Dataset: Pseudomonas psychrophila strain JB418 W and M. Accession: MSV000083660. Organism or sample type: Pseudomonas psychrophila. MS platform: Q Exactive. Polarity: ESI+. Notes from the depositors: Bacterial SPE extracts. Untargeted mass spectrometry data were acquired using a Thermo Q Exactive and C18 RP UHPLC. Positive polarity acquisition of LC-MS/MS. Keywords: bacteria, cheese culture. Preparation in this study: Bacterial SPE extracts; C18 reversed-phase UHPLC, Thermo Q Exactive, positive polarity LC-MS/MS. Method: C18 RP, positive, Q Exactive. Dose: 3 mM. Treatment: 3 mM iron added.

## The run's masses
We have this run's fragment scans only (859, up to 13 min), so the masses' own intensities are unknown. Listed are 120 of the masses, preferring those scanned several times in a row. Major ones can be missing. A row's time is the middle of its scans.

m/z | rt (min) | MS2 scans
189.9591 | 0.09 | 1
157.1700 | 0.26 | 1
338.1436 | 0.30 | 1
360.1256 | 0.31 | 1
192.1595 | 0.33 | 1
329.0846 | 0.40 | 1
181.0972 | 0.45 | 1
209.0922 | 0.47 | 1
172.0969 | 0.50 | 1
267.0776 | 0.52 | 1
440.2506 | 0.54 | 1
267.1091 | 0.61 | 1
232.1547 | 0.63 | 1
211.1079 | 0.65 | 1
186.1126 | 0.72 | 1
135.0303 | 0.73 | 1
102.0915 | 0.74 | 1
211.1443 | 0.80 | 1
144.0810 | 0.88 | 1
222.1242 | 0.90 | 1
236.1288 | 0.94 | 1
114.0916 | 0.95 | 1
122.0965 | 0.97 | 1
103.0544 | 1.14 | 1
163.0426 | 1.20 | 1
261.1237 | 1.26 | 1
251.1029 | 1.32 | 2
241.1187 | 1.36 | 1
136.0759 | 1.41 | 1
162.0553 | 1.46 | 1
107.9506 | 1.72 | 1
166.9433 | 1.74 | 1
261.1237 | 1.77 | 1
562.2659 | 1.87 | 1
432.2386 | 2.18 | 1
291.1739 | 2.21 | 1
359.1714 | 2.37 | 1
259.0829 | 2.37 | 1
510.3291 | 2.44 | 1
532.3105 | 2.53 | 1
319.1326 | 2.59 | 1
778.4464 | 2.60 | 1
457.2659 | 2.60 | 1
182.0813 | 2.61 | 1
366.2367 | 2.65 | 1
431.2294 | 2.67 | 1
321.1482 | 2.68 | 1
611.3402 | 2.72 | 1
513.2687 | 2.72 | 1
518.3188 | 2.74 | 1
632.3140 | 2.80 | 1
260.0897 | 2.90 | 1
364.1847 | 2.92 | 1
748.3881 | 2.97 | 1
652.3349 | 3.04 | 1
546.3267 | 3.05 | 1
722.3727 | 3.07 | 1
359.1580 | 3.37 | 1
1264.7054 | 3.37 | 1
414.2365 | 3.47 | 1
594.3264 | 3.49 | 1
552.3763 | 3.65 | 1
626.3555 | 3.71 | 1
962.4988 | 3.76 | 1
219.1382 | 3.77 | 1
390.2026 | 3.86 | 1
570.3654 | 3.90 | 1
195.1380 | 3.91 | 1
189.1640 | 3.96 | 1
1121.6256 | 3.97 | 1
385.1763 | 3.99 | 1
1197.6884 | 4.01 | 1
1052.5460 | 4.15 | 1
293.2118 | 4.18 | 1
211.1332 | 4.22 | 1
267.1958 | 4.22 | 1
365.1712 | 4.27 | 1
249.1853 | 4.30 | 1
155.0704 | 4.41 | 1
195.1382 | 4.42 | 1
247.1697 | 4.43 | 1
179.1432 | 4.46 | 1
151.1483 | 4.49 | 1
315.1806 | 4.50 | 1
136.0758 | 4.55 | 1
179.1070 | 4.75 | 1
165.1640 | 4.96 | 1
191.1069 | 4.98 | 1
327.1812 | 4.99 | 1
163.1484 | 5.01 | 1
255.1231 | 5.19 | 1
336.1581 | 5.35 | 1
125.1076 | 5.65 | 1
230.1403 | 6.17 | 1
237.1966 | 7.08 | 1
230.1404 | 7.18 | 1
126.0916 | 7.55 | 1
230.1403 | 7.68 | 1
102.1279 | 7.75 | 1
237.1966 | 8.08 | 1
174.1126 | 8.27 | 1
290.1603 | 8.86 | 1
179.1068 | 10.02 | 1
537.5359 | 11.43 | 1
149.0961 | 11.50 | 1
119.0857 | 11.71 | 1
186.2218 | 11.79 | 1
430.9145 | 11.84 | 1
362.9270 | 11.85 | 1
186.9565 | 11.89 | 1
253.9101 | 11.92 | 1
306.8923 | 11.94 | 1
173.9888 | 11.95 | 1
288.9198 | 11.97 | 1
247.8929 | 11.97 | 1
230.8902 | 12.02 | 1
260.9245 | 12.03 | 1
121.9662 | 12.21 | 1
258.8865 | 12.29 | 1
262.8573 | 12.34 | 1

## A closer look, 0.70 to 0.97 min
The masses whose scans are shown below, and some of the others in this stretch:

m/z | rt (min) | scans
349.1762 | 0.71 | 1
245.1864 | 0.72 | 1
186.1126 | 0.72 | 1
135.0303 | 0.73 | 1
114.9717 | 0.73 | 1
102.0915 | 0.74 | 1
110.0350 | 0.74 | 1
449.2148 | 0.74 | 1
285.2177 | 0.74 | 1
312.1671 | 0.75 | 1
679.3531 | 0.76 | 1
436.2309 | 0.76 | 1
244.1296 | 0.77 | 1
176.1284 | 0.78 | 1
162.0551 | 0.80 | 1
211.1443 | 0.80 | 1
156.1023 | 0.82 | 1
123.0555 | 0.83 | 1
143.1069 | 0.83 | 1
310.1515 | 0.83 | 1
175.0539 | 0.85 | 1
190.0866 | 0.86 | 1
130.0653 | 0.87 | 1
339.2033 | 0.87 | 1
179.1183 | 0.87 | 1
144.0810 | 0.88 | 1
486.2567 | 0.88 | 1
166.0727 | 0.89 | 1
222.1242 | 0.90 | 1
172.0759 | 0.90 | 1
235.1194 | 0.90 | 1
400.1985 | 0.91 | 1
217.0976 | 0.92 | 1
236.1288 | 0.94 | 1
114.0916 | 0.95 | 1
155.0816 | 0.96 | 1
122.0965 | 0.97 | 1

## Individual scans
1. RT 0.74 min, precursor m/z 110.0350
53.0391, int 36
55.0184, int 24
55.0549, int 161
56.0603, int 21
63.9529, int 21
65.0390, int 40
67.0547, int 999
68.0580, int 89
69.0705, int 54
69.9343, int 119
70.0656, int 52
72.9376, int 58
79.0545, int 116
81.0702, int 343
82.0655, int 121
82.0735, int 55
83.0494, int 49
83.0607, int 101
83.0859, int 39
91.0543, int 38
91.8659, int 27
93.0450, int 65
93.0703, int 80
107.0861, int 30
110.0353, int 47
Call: Not annotated.

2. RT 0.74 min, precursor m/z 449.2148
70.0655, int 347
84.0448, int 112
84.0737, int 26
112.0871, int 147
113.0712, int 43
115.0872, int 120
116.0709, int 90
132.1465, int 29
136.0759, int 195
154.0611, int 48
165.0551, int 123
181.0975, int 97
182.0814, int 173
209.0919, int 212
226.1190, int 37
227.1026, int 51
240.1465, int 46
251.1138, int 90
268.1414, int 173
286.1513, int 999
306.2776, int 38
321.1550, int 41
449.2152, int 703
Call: Ion C20H29N6O6+, likely [M+H]+ of C20H28N6O6; structure open. Estimated probability 0.96. Class: Polypeptides.
Annotated peaks: m/z 449.2152 precursor; m/z 286.1513 C11H20N5O4+; m/z 268.1414 C11H18N5O3+; m/z 251.1138 C11H15N4O3+; m/z 240.1465 C10H18N5O2+; m/z 227.1026 C10H15N2O4+; m/z 209.0919 C10H13N2O3+; m/z 182.0814 C9H12NO3+; m/z 181.0975 C9H13N2O2+; m/z 165.0551 C9H9O3+; m/z 154.0611 C6H8N3O2+; m/z 136.0759 C8H10NO+; m/z 116.0709 C5H10NO2+; m/z 115.0872 C5H11N2O+; m/z 113.0712 C5H9N2O+; m/z 112.0871 C5H10N3+; m/z 84.0448 C4H6NO+; m/z 70.0655 C4H8N+

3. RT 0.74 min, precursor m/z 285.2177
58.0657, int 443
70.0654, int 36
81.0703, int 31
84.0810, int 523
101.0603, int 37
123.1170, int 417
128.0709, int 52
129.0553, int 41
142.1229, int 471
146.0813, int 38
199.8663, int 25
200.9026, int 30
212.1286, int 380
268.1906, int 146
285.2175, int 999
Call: Ion C15H29N2O3+, likely [M+H]+ of C15H28N2O3; structure open. Estimated probability 0.73.
Annotated peaks: m/z 285.2175 precursor; m/z 268.1906 C15H26NO3+ (NH3 lost); m/z 212.1286 C11H18NO3+ (C4H11N lost); m/z 146.0813 C6H12NO3+; m/z 142.1229 C8H16NO+; m/z 129.0553 C6H9O3+; m/z 128.0709 C6H10NO2+; m/z 123.1170 C9H15+; m/z 101.0603 C5H9O2+; m/z 84.0810 C5H10N+; m/z 81.0703 C6H9+; m/z 70.0654 C4H8N+; m/z 58.0657 C3H8N+
Candidates for C15H28N2O3 [M+H]+, with the chance of each: CC1(C)CC(NC(=O)CCCCC(=O)O)CC(C)(C)N1: 0.10; none of these: 0.90

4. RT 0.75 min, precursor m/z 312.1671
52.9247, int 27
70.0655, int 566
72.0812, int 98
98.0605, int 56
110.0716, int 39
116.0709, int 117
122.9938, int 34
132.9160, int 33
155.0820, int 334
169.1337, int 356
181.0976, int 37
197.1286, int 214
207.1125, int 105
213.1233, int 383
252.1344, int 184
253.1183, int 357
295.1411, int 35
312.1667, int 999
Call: Ion C13H22N5O4+, likely [M+H]+ of C13H21N5O4; structure open. Estimated probability 0.87.
Annotated peaks: m/z 312.1667 precursor; m/z 295.1411 C13H19N4O4+ (NH3 lost); m/z 253.1183 C12H17N2O4+ (CH5N3 lost); m/z 252.1344 C12H18N3O3+ (CH4N2O lost); m/z 213.1233 C10H17N2O3+ (C3H5N3O lost); m/z 207.1125 C11H15N2O2+; m/z 197.1286 C10H17N2O2+; m/z 181.0976 C9H13N2O2+; m/z 169.1337 C9H17N2O+; m/z 155.0820 C7H11N2O2+; m/z 116.0709 C5H10NO2+; m/z 110.0716 C5H8N3+; m/z 98.0605 C5H8NO+; m/z 72.0812 C4H10N+; m/z 70.0655 C4H8N+

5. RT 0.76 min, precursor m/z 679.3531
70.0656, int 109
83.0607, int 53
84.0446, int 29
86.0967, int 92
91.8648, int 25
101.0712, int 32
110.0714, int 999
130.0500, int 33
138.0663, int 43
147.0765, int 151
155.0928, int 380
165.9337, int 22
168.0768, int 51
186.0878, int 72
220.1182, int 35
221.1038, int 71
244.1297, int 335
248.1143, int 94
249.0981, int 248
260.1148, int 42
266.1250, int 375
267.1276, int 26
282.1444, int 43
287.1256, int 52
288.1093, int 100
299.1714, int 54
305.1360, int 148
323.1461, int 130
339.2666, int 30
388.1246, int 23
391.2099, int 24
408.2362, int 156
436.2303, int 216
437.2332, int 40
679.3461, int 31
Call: Ion C29H47N10O9+, likely [M+H]+ of C29H46N10O9; structure open. Estimated probability 1.00. Class: Polypeptides.
Annotated peaks: m/z 679.3461 precursor; m/z 408.2362 C18H30N7O4+; m/z 305.1360 C13H17N6O3+; m/z 299.1714 C13H23N4O4+; m/z 288.1093 C13H14N5O3+; m/z 287.1256 C13H15N6O2+; m/z 282.1444 C13H20N3O4+; m/z 266.1250 C11H16N5O3+; m/z 260.1148 C12H14N5O2+; m/z 248.1143 C11H14N5O2+; m/z 244.1297 C10H18N3O4+; m/z 221.1038 C10H13N4O2+; m/z 186.0878 C7H12N3O3+; m/z 168.0768 C7H10N3O2+; m/z 155.0928 C6H11N4O+; m/z 147.0765 C5H11N2O3+; m/z 138.0663 C6H8N3O+; m/z 110.0714 C5H8N3+; m/z 86.0967 C5H12N+; m/z 83.0607 C4H7N2+; m/z 70.0656 C4H8N+
Candidates for C29H46N10O9 [M+H]+, with the chance of each: CC(C)CC(NC(=O)CNC(=O)C(CCC(N)=O)NC(=O)C(N)Cc1cnc[nH]1)C(=O)N1CCCC1C(=O)NC(CCC(N)=O)C(=O)O: 0.42; CCC(C)C(NC(=O)CNC(=O)C(CCC(N)=O)NC(=O)C(N)Cc1cnc[nH]1)C(=O)N1CCCC1C(=O)NC(CCC(N)=O)C(=O)O (in silico): 0.05; none of these: 0.53

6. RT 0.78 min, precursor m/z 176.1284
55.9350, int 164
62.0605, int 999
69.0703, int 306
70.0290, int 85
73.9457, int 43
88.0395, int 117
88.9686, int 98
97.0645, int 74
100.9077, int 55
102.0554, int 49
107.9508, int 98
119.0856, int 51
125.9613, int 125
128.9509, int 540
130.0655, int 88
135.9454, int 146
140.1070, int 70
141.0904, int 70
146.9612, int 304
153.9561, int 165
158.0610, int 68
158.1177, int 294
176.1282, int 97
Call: Ion C8H18NO3+, likely [M+H]+ of C8H17NO3; structure open. Estimated probability 0.86.
Annotated peaks: m/z 176.1282 precursor; m/z 158.1177 C8H16NO2+ (H2O lost); m/z 141.0904 C8H13O2+ (H2O + NH3 lost); m/z 140.1070 C8H14NO+ (2 H2O lost); m/z 102.0554 C4H8NO2+ (C4H10O lost); m/z 97.0645 C6H9O+; m/z 88.0395 C3H6NO2+ (C5H12O lost); m/z 70.0290 C3H4NO+; m/z 69.0703 C5H9+; m/z 62.0605 C2H8NO+
Candidates for C8H17NO3 [M+H]+, with the chance of each: 6-hydroxy-N-(2-hydroxyethyl)hexanamide, O=C(CCCCCO)NCCO: 0.10; 3-hydroxy-N-(2-hydroxyethyl)hexanamide, CCCC(O)CC(=O)NCCO (in silico): 0.04; none of these: 0.86

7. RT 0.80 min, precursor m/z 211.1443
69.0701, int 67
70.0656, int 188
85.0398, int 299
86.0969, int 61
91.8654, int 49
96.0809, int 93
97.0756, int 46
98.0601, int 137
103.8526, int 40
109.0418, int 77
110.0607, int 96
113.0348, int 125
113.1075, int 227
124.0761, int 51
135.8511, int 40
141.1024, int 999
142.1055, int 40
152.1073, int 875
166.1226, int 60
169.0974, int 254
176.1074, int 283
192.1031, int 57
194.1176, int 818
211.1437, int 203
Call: The ion is C11H19N2O2+. Estimated probability 1.00.
Annotated peaks: m/z 211.1437 precursor; m/z 194.1176 C11H16NO2+ (NH3 lost); m/z 176.1074 C11H14NO+ (H2O + NH3 lost); m/z 169.0974 C8H13N2O2+ (C3H6 lost); m/z 166.1226 C10H16NO+ (CH3NO lost); m/z 152.1073 C9H14NO+ (C2H5NO lost); m/z 141.1024 C7H13N2O+ (C4H6O lost); m/z 124.0761 C7H10NO+ (C4H9NO lost); m/z 113.1075 C6H13N2+ (C5H6O2 lost); m/z 113.0348 C4H5N2O2+ (C7H14 lost); m/z 110.0607 C6H8NO+; m/z 98.0601 C5H8NO+; m/z 97.0756 C5H9N2+; m/z 96.0809 C6H10N+; m/z 86.0969 C5H12N+; m/z 85.0398 C3H5N2O+; m/z 70.0656 C4H8N+; m/z 69.0701 C5H9+

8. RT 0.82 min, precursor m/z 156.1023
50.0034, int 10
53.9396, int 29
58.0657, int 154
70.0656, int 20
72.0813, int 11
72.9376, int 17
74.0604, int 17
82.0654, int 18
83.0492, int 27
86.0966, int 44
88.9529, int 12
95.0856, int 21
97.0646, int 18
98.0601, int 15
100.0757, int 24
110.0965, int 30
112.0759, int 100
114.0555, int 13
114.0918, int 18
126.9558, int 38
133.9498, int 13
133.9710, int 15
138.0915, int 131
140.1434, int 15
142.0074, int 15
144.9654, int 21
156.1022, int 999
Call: The ion is C8H14NO2+. Estimated probability 0.98.
Annotated peaks: m/z 156.1022 precursor; m/z 138.0915 C8H12NO+ (H2O lost); m/z 114.0918 C6H12NO+ (C2H2O lost); m/z 114.0555 C5H8NO2+ (C3H6 lost); m/z 112.0759 C6H10NO+ (C2H4O lost); m/z 110.0965 C7H12N+ (CH2O2 lost); m/z 100.0757 C5H10NO+ (C3H4O lost); m/z 98.0601 C5H8NO+ (C3H6O lost); m/z 97.0646 C6H9O+ (C2H5NO lost); m/z 95.0856 C7H11+ (CH3NO2 lost); m/z 86.0966 C5H12N+ (C3H2O2 lost); m/z 83.0492 C5H7O+ (C3H7NO lost); m/z 82.0654 C5H8N+ (C3H6O2 lost); m/z 74.0604 C3H8NO+ (C5H6O lost); m/z 72.0813 C4H10N+ (C4H4O2 lost); m/z 70.0656 C4H8N+ (C4H6O2 lost); m/z 58.0657 C3H8N+ (C5H6O2 lost); m/z 50.0034 C3N+

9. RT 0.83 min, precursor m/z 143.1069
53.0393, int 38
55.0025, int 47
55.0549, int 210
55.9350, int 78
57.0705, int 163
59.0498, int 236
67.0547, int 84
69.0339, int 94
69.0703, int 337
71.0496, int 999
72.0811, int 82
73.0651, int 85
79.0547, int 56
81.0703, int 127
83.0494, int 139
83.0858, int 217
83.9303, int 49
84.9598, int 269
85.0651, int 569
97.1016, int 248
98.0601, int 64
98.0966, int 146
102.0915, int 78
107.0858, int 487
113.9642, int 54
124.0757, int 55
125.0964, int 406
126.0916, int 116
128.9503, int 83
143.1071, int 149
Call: Ion C8H15O2+, likely [M+H]+ of C8H14O2; structure open. Estimated probability 0.87.
Annotated peaks: m/z 143.1071 precursor; m/z 125.0964 C8H13O+ (H2O lost); m/z 107.0858 C8H11+ (2 H2O lost); m/z 97.1016 C7H13+ (CH2O2 lost); m/z 85.0651 C5H9O+ (C3H6O lost); m/z 83.0858 C6H11+ (C2H4O2 lost); m/z 83.0494 C5H7O+ (C3H8O lost); m/z 81.0703 C6H9+ (C2H6O2 lost); m/z 79.0547 C6H7+; m/z 73.0651 C4H9O+ (C4H6O lost); m/z 71.0496 C4H7O+ (C4H8O lost); m/z 69.0703 C5H9+ (C3H6O2 lost); m/z 69.0339 C4H5O+ (C4H10O lost); m/z 67.0547 C5H7+ (C3H8O2 lost); m/z 59.0498 C3H7O+ (C5H8O lost); m/z 57.0705 C4H9+ (C4H6O2 lost); m/z 55.0549 C4H7+ (C4H8O2 lost)

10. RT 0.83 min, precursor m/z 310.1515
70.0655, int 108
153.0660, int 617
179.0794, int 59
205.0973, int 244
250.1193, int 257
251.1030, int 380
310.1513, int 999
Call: Ion C13H20N5O4+, likely [M+H]+ of C13H19N5O4; structure open. Estimated probability 0.94.
Annotated peaks: m/z 310.1513 precursor; m/z 251.1030 C12H15N2O4+ (CH5N3 lost); m/z 250.1193 C12H16N3O3+ (CH4N2O lost); m/z 205.0973 C11H13N2O2+; m/z 153.0660 C7H9N2O2+; m/z 70.0655 C4H8N+

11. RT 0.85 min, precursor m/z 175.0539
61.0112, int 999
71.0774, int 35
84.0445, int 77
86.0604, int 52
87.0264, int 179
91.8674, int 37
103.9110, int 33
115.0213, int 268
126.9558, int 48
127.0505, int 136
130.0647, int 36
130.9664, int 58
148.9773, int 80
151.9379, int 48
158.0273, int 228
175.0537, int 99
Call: The ion is C6H11N2O2S+. Estimated probability 0.90.
Annotated peaks: m/z 175.0537 precursor; m/z 158.0273 C6H8NO2S+ (NH3 lost); m/z 127.0505 C5H7N2O2+ (CH4S lost); m/z 115.0213 C5H7OS+ (CH4N2O lost); m/z 87.0264 C4H7S+ (C2H4N2O2 lost); m/z 86.0604 C4H8NO+ (C2H3NOS lost); m/z 84.0445 C4H6NO+ (C2H5NOS lost); m/z 61.0112 C2H5S+

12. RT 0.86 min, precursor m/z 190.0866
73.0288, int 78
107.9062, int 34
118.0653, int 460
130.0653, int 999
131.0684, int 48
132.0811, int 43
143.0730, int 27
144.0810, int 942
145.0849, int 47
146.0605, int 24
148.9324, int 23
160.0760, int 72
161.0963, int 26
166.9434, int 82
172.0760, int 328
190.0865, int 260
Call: Level 3: related to the [M+H]+ ion of Indolelactic acid, O=C(O)C(O)Cc1c[nH]c2ccccc12, with -O (-15.9949 Da). Likely C11H11NO2, observed as [M+H]+. The formula is firmer than the structure.
Annotated peaks: m/z 190.0865 precursor; m/z 172.0760 C11H10NO+ (H2O lost); m/z 160.0760 C10H10NO+ (CH2O lost); m/z 146.0605 C9H8NO+ (C2H4O lost); m/z 144.0810 C10H10N+ (CH2O2 lost); m/z 132.0811 C9H10N+ (C2H2O2 lost); m/z 130.0653 C9H8N+ (C2H4O2 lost); m/z 118.0653 C8H8N+ (C3H4O2 lost)

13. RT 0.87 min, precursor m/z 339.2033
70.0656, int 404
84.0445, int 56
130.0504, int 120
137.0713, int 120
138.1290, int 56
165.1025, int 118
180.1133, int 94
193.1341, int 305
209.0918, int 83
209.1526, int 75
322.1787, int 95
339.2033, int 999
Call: Tentative composition C16H27N4O4+. Another ion of the same compound would help confirm this. Estimated probability 0.70.
Annotated peaks: m/z 339.2033 precursor; m/z 209.1526 C11H19N3O+•; m/z 209.0918 C10H13N2O3+; m/z 193.1341 C11H17N2O+; m/z 180.1133 C9H14N3O+; m/z 165.1025 C9H13N2O+; m/z 137.0713 C7H9N2O+; m/z 130.0504 C5H8NO3+; m/z 84.0445 C4H6NO+; m/z 70.0656 C4H8N+

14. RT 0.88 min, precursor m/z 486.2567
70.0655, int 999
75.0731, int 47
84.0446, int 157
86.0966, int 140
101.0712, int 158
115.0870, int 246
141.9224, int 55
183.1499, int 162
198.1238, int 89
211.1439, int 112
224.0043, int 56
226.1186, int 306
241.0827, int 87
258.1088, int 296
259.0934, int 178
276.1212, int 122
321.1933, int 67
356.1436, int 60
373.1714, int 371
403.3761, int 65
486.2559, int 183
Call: Ion C21H36N5O8+, likely [M+H]+ of C21H35N5O8; structure open. Estimated probability 0.98. Class: Polypeptides.
Annotated peaks: m/z 486.2559 precursor; m/z 373.1714 C15H25N4O7+; m/z 321.1933 C16H25N4O3+; m/z 259.0934 C10H15N2O6+; m/z 258.1088 C10H16N3O5+; m/z 241.0827 C10H13N2O5+; m/z 226.1186 C10H16N3O3+; m/z 211.1439 C11H19N2O2+; m/z 198.1238 C9H16N3O2+; m/z 183.1499 C10H19N2O+; m/z 115.0870 C5H11N2O+; m/z 101.0712 C4H9N2O+; m/z 86.0966 C5H12N+; m/z 84.0446 C4H6NO+; m/z 70.0655 C4H8N+
Candidates for C21H35N5O8 [M+H]+, with the chance of each: CCC(C)C(N)C(=O)N1CCCC1C(=O)NC(CCC(N)=O)C(=O)NC(CCC(=O)O)C(=O)O (in silico): 0.07; CC(C)CC(N)C(=O)N1CCCC1C(=O)NC(CCC(N)=O)C(=O)NC(CCC(=O)O)C(=O)O (in silico): 0.03; none of these: 0.90

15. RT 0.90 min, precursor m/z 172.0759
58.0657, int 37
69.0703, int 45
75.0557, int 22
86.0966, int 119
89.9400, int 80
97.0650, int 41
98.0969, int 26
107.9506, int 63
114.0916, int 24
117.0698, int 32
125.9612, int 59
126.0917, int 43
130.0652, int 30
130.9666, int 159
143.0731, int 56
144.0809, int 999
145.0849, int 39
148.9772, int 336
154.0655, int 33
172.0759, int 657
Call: The ion is C11H10NO+. Estimated probability 0.93.
Annotated peaks: m/z 172.0759 precursor; m/z 144.0809 C10H10N+ (CO lost)

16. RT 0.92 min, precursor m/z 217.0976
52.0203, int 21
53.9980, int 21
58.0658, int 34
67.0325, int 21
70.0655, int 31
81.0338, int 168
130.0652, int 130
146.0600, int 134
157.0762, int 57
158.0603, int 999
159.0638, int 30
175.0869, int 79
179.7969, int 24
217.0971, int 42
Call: The ion is C12H13N2O2+. Estimated probability 1.00.
Annotated peaks: m/z 217.0971 precursor; m/z 175.0869 C10H11N2O+ (C2H2O lost); m/z 158.0603 C10H8NO+ (C2H5NO lost); m/z 157.0762 C10H9N2+ (C2H4O2 lost); m/z 146.0600 C9H8NO+ (C3H5NO lost); m/z 130.0652 C9H8N+ (C3H5NO2 lost); m/z 81.0338 C5H5O+

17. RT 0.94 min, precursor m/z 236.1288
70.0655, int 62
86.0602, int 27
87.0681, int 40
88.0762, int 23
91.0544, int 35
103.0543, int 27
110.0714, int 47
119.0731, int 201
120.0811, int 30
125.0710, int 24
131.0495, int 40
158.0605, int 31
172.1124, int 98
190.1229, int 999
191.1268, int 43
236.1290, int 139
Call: Ion C13H18NO3+, likely [M+H]+ of C13H17NO3; structure open. Estimated probability 0.99. Class: Carboxylic acids and derivatives.
Annotated peaks: m/z 236.1290 precursor; m/z 190.1229 C12H16NO+ (CH2O2 lost); m/z 172.1124 C12H14N+ (CH2O2 + H2O lost); m/z 131.0495 C9H7O+; m/z 119.0731 C8H9N+•; m/z 70.0655 C4H8N+
Candidates for C13H17NO3 [M+H]+, with the chance of each: CC(=O)C(C)NC(Cc1ccccc1)C(=O)O (in silico): 0.19; none of these: 0.81

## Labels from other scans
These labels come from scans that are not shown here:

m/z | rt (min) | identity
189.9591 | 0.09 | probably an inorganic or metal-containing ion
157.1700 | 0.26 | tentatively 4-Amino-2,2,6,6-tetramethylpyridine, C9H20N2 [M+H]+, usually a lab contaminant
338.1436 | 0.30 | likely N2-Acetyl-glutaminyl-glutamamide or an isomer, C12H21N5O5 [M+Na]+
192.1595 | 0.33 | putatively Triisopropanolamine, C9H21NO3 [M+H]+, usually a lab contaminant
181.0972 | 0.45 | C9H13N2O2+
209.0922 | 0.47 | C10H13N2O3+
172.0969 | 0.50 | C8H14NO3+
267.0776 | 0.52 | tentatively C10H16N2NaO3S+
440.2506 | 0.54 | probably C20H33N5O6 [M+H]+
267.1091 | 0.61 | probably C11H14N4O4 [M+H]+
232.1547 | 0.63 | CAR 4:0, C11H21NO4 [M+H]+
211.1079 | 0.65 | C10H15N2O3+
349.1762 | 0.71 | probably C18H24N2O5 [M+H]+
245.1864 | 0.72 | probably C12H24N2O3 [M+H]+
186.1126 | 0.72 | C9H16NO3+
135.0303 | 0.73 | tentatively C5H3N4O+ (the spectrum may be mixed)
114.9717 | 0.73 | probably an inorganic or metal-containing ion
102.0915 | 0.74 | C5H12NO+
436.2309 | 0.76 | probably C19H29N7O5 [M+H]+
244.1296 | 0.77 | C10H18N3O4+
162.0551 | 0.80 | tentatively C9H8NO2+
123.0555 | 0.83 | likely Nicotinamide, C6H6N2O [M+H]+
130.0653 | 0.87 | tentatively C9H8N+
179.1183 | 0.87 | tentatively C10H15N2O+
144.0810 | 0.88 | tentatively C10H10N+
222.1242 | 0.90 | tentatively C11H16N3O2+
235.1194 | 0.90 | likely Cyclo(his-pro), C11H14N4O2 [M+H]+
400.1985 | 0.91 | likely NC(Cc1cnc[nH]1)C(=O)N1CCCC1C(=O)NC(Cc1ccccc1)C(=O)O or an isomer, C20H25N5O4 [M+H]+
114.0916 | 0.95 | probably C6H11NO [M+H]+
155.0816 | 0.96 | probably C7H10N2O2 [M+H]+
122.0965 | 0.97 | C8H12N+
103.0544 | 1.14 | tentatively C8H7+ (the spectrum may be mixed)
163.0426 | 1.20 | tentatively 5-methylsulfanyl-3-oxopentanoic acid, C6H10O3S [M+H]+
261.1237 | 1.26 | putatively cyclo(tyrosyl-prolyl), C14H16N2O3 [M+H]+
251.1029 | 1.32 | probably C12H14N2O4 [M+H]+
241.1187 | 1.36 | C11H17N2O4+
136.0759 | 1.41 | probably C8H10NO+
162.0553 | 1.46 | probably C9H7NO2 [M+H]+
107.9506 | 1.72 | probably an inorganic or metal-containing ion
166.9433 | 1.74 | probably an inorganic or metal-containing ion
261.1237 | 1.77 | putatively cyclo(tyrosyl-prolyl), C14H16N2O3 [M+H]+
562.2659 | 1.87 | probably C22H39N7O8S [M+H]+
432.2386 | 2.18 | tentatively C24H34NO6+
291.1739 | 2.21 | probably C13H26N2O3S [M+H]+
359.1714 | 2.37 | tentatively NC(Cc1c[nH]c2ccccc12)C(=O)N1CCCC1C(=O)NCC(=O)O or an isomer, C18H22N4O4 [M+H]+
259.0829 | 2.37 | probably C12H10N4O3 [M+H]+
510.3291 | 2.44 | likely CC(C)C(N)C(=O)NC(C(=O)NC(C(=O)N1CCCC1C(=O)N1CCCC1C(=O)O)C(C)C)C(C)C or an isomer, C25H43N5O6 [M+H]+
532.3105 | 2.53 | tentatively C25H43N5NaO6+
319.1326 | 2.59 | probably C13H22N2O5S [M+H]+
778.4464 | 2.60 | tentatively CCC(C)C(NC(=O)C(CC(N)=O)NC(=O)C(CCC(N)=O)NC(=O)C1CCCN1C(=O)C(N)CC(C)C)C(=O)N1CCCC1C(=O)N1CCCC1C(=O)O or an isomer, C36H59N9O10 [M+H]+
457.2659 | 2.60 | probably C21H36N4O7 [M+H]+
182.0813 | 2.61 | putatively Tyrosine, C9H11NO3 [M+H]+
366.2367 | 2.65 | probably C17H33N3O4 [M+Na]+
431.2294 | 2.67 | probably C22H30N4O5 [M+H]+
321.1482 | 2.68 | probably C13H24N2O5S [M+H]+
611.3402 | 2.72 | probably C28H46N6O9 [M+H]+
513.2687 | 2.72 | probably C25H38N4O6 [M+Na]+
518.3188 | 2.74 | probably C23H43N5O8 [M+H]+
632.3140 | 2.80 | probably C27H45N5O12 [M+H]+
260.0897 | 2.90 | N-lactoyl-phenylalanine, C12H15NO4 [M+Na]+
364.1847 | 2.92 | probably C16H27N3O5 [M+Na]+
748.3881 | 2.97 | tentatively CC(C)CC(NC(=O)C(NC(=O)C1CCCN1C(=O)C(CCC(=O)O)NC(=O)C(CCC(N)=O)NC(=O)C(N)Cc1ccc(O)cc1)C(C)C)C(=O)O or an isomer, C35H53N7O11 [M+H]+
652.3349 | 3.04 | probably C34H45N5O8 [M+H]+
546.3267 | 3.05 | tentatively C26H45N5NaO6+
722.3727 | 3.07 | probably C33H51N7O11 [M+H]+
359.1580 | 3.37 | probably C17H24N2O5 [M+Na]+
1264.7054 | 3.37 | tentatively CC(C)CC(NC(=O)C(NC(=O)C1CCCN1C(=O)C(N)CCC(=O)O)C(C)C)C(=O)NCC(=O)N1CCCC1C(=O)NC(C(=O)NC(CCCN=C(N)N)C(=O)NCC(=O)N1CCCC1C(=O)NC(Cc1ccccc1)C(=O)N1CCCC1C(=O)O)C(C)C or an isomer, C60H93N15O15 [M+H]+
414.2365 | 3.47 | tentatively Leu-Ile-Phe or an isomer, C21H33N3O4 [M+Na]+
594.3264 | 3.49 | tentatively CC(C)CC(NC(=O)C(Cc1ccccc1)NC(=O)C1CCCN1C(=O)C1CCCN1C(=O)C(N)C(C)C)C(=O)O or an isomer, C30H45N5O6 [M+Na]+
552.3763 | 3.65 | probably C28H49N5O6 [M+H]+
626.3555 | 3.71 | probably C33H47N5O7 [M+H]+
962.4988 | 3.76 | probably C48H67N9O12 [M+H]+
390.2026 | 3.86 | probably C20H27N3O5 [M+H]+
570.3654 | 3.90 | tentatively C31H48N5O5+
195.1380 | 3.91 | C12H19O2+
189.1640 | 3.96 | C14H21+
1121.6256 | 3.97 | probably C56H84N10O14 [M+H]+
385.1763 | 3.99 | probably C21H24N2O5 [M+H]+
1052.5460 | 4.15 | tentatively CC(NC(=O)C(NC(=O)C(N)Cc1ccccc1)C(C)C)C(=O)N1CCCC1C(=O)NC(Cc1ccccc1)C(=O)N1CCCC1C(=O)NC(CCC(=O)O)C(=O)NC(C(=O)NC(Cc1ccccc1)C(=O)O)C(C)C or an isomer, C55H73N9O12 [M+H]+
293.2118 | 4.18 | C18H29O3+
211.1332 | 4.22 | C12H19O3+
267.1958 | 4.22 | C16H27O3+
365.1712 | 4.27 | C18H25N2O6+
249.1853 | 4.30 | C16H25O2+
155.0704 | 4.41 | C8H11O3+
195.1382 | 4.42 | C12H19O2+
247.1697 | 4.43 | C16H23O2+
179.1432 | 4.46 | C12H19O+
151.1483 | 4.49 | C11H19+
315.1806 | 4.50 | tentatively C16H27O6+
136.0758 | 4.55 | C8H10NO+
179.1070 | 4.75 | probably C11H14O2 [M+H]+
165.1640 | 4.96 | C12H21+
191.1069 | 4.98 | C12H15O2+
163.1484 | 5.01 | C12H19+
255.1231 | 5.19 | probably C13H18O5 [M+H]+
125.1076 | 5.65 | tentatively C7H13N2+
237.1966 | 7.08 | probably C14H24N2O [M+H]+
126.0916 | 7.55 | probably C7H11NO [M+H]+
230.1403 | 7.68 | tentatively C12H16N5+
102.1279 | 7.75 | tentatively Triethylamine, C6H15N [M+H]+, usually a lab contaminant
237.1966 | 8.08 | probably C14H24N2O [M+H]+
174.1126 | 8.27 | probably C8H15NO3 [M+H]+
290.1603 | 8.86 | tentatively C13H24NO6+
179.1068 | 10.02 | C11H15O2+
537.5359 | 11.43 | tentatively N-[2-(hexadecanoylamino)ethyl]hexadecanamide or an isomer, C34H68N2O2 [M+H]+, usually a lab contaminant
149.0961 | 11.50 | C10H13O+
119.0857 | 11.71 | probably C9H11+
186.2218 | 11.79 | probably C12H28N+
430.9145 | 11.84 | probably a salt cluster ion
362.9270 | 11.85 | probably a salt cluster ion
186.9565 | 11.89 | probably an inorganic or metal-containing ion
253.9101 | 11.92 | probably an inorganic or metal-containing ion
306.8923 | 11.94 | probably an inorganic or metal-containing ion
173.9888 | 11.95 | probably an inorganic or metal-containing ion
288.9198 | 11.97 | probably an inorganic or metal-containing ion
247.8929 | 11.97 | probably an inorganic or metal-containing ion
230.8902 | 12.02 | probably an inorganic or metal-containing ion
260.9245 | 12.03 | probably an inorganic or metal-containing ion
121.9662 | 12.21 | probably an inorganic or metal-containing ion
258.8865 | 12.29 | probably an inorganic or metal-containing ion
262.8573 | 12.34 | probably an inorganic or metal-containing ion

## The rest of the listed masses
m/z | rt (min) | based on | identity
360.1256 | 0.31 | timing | probably [M+2Na-H]+ of the molecule that gives 338.1436 (likely N2-Acetyl-glutaminyl-glutamamide or an isomer)
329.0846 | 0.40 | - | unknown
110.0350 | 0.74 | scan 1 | unknown
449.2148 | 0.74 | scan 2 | probably C20H28N6O6 [M+H]+
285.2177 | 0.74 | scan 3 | probably C15H28N2O3 [M+H]+
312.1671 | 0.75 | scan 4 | probably C13H21N5O4 [M+H]+
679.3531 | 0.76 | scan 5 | probably C29H46N10O9 [M+H]+
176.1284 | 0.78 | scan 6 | probably C8H17NO3 [M+H]+
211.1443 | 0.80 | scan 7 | C11H19N2O2+
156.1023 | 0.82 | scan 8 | C8H14NO2+
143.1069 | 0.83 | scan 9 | probably C8H14O2 [M+H]+
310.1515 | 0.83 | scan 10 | probably C13H19N5O4 [M+H]+
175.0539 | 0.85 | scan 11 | C6H11N2O2S+
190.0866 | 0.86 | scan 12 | probably C11H11NO2 [M+H]+
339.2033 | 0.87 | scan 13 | tentatively C16H27N4O4+
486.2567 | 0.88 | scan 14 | probably C21H35N5O8 [M+H]+
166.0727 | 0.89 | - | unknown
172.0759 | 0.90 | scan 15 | C11H10NO+
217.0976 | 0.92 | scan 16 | C12H13N2O2+
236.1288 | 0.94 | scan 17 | probably C13H17NO3 [M+H]+
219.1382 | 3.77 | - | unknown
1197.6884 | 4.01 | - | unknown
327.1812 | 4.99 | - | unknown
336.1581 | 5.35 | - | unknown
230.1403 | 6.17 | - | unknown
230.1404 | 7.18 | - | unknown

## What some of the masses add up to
- At 0.30 min, 2 masses probably come from one molecule, likely N2-Acetyl-glutaminyl-glutamamide or an isomer (C12H21N5O5): 338.1436 [M+Na]+ and 360.1256 [M+2Na-H]+.